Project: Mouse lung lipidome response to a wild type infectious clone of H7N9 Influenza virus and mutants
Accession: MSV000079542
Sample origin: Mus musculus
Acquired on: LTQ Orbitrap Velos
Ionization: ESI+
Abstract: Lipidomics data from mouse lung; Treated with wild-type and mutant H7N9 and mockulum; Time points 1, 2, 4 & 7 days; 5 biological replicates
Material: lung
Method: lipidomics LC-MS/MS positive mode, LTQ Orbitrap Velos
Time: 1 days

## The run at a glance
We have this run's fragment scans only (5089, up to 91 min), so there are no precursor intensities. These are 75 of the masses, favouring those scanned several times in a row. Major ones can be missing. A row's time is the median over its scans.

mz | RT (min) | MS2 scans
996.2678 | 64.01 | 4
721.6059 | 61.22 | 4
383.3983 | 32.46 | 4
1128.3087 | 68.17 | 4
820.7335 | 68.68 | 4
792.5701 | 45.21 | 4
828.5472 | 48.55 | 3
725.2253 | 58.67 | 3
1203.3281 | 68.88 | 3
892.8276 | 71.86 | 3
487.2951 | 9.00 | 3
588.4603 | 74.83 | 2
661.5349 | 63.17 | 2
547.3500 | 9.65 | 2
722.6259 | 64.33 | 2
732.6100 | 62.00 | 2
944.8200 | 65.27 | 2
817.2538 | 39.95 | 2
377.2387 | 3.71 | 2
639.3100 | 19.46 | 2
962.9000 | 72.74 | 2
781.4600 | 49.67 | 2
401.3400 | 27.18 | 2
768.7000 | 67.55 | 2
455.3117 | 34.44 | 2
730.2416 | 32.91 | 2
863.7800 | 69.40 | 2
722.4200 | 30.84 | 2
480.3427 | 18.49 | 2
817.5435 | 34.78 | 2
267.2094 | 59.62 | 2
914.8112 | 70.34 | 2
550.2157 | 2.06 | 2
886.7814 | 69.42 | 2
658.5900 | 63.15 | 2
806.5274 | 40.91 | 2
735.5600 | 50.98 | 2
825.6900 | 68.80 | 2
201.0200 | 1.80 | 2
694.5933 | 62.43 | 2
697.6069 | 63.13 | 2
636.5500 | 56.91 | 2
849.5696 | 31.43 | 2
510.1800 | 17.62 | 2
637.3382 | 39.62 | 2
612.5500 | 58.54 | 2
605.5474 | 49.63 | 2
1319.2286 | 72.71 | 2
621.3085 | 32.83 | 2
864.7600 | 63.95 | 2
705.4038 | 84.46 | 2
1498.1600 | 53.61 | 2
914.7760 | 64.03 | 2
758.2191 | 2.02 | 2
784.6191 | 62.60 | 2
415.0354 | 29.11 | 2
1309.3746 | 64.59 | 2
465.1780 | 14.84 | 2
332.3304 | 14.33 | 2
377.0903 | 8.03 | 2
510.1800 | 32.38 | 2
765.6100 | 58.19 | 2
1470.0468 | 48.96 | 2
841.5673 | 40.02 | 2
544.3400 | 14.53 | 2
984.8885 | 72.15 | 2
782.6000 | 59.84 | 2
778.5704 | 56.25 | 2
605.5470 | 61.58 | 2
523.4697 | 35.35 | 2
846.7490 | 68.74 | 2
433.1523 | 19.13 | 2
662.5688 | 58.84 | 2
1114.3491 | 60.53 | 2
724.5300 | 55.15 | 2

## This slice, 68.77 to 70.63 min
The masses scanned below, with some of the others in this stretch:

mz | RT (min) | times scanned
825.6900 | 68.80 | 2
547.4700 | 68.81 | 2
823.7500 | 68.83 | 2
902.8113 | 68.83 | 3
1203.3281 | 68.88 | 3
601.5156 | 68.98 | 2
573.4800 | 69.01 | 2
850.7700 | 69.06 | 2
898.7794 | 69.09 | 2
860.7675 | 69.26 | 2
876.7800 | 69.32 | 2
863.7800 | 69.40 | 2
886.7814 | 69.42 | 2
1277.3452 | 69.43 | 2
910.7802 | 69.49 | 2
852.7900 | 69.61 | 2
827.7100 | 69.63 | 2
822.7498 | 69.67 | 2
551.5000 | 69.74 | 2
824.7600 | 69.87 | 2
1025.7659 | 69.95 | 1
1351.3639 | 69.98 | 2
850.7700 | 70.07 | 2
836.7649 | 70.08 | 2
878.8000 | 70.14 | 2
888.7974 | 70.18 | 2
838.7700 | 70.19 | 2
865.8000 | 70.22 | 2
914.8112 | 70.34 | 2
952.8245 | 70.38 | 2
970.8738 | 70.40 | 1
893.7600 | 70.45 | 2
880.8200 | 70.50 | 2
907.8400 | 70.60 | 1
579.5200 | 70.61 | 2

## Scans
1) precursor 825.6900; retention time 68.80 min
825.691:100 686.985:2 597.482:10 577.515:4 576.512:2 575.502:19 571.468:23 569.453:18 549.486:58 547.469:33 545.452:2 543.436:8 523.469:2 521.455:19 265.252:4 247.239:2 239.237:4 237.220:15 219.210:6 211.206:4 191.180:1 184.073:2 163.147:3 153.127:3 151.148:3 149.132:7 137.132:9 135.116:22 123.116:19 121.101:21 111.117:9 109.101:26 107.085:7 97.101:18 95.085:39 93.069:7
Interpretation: Ion C51H94NaO6+, likely [M+Na]+ of C51H94O6; structure open. Likely class: Glycerolipids.
Peak formulas, by exact mass: m/z 825.691 C51H94NaO6+ (precursor); m/z 597.482 C37H66NaO4+; m/z 569.453 C35H62NaO4+; m/z 543.436 C33H60NaO4+; m/z 265.252 C18H33O+; m/z 239.237 C16H31O+; m/z 237.220 C16H29O+; m/z 219.210 C16H27+; m/z 211.206 C14H27O+; m/z 163.147 C12H19+; m/z 153.127 C10H17O+; m/z 151.148 C11H19+; m/z 149.132 C11H17+; m/z 137.132 C10H17+; m/z 135.116 C10H15+; m/z 123.116 C9H15+; m/z 121.101 C9H13+; m/z 111.117 C8H15+; m/z 109.101 C8H13+; m/z 107.085 C8H11+; m/z 97.101 C7H13+; m/z 95.085 C7H11+; m/z 93.069 C7H9+

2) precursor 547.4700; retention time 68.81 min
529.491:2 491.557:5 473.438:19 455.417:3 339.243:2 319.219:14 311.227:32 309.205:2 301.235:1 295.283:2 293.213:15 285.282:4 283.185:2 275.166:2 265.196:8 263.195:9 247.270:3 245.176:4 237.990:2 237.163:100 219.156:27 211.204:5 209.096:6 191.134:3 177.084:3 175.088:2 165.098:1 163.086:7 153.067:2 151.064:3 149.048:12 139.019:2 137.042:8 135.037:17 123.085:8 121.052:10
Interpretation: The ion is C35H63O4+. This scan alone may not settle the call.

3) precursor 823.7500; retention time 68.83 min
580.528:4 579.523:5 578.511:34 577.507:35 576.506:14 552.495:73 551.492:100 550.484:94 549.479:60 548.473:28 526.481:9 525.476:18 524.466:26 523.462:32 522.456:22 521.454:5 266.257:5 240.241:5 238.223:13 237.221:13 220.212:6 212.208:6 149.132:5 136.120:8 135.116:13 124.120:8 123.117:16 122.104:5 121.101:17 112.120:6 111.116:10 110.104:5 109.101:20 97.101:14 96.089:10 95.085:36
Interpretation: The ion is C51H100NO6+. Likely class: Glycerolipids. The selected precursor is its M+1 isotope peak.

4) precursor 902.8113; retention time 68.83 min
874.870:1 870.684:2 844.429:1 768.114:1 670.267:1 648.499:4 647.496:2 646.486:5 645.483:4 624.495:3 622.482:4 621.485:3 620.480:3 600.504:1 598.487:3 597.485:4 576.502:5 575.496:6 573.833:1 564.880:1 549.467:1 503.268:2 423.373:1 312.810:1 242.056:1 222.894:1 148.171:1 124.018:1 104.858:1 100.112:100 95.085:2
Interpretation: Best ion formula, uncertain: C57H108NO6+.

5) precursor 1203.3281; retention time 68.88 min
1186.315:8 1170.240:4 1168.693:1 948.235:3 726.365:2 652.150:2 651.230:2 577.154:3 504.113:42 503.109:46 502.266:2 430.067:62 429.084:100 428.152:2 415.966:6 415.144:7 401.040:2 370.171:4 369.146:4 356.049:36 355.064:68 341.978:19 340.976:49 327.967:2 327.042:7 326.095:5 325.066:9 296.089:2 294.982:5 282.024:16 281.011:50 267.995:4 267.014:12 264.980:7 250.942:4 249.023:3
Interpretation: Likely siloxane background ion. This scan alone may not settle the call.

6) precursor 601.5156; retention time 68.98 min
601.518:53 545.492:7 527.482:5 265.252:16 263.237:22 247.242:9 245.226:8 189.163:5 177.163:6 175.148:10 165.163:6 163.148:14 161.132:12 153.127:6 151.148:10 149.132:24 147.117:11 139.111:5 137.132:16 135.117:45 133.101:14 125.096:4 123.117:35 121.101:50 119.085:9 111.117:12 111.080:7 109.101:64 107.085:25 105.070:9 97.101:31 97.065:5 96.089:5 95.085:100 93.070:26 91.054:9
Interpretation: Ion C39H69O4+, likely [M+H-H2O]+ of C39H70O5; structure open.
Peak formulas, by exact mass: m/z 601.518 C39H69O4+ (precursor); m/z 545.492 C36H65O3+ (C3H4O lost); m/z 527.482 C36H63O2+ (C3H6O2 lost); m/z 265.252 C18H33O+; m/z 263.237 C18H31O+; m/z 247.242 C18H31+; m/z 245.226 C18H29+; m/z 189.163 C14H21+; m/z 177.163 C13H21+; m/z 175.148 C13H19+; m/z 165.163 C12H21+; m/z 163.148 C12H19+; m/z 161.132 C12H17+; m/z 153.127 C10H17O+; m/z 151.148 C11H19+; m/z 149.132 C11H17+; m/z 147.117 C11H15+; m/z 139.111 C9H15O+; m/z 137.132 C10H17+; m/z 135.117 C10H15+; m/z 133.101 C10H13+; m/z 125.096 C8H13O+; m/z 123.117 C9H15+; m/z 121.101 C9H13+; m/z 119.085 C9H11+; m/z 111.117 C8H15+; m/z 111.080 C7H11O+; m/z 109.101 C8H13+; m/z 107.085 C8H11+; m/z 105.070 C8H9+; m/z 97.101 C7H13+; m/z 97.065 C6H9O+; m/z 95.085 C7H11+; m/z 93.070 C7H9+; m/z 91.054 C7H7+

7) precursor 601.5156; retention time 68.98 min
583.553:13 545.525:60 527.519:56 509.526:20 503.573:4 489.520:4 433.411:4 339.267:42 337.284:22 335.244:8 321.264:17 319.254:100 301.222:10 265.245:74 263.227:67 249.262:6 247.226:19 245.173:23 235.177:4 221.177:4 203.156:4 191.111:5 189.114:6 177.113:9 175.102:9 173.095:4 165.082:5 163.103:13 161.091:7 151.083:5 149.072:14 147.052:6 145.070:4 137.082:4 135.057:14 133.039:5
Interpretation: Best ion formula, uncertain: C39H69O4+. This scan alone may not settle the call. Much of the strong signal is not assigned to this ion.

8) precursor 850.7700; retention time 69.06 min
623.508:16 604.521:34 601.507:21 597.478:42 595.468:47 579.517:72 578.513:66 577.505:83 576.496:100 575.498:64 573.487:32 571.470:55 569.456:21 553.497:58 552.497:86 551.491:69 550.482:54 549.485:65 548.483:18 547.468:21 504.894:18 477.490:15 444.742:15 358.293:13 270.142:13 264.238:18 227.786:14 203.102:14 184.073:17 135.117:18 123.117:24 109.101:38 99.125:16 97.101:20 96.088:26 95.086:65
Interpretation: Low-mass fragments fit 135.117 C10H15+, 123.117 C9H15+, 109.101 C8H13+, 97.101 C7H13+, 95.086 C7H11+. Formula: undetermined. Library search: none.

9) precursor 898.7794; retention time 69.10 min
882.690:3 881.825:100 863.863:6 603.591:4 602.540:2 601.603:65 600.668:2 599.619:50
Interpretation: Best ion formula, uncertain: C57H104NO6+. This scan alone may not settle the call.

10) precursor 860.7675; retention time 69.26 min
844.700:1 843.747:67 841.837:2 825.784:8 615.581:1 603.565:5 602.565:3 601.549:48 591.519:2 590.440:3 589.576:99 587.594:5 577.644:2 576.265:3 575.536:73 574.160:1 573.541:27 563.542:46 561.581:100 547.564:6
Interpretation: Best ion formula, uncertain: C54H102NO6+.
Peak formulas, by exact mass: m/z 575.536 C38H71O3+; m/z 573.541 C35H73O5+

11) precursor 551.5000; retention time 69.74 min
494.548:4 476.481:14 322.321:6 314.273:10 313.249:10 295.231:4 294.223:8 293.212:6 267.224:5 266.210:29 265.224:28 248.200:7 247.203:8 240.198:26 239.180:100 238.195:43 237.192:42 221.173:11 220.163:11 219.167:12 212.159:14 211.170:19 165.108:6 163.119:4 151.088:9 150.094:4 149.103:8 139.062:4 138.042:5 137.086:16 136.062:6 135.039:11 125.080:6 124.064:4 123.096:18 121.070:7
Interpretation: The ion is C35H67O4+. This scan alone may not settle the call.

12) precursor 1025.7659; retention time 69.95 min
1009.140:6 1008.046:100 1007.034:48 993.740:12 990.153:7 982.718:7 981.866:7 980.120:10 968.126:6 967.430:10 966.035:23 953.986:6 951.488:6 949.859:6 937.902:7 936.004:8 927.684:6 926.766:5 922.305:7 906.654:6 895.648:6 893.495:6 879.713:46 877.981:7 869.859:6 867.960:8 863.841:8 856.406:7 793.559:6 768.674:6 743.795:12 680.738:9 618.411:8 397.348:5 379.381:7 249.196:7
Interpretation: Precursor loses CH4O to 993.740, C6H10O4 to 879.713. Formula: undetermined. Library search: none.

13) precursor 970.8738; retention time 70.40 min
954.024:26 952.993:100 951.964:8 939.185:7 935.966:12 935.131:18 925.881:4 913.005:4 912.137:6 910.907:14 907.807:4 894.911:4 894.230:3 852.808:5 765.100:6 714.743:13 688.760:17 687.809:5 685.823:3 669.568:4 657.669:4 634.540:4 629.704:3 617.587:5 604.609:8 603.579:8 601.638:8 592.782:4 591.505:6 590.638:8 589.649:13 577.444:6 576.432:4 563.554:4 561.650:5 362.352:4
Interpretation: Best ion formula, uncertain: C62H116NO6+.

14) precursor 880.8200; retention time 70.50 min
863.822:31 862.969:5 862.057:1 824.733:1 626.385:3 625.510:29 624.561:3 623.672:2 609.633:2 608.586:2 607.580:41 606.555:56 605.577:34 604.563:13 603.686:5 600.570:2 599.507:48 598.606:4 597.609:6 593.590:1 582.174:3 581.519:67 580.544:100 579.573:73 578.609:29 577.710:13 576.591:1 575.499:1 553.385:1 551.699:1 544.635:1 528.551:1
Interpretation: Best ion formula, uncertain: C55H108NO6+. The selected precursor is its M+2 isotope peak.

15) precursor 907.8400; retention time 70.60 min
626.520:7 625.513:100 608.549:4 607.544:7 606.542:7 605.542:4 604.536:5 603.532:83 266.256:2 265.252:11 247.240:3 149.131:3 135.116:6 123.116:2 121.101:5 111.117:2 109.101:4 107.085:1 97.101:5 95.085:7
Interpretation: Low-mass fragments fit 135.116 C10H15+, 95.085 C7H11+. Formula: undetermined. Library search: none.

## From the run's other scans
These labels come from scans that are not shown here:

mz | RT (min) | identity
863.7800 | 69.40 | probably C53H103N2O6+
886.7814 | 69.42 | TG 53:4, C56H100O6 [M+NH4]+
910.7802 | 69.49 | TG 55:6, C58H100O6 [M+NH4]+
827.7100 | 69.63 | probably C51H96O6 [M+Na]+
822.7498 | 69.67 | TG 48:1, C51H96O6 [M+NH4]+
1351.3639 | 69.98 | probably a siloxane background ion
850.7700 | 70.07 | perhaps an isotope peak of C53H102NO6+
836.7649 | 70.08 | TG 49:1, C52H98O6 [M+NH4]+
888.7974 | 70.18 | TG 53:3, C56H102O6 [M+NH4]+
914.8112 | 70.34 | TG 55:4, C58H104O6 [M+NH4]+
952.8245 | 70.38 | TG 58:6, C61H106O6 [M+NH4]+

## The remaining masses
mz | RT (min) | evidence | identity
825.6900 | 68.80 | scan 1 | probably C51H94O6 [M+Na]+
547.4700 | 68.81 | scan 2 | probably C35H63O4+
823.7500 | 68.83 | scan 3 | perhaps an isotope peak of C51H100NO6+
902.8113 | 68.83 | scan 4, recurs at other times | tentatively C57H108NO6+ (perhaps background, or a peak's tail)
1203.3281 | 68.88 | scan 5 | probably a siloxane background ion
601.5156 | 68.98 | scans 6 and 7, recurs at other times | probably C39H70O5 [M+H-H2O]+ (perhaps background, or a peak's tail)
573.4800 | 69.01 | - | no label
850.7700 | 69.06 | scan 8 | no label
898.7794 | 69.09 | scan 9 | tentatively C57H104NO6+
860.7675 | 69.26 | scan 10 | tentatively C54H102NO6+
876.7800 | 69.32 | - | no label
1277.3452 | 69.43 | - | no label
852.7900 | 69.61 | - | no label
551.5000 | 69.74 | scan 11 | probably C35H67O4+
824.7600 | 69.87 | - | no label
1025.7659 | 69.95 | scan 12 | no label
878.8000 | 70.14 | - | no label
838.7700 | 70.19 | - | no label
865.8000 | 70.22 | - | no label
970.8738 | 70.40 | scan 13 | tentatively C62H116NO6+
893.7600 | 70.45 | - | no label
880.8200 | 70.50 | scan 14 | perhaps an isotope peak of C55H108NO6+
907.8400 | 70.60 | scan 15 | no label
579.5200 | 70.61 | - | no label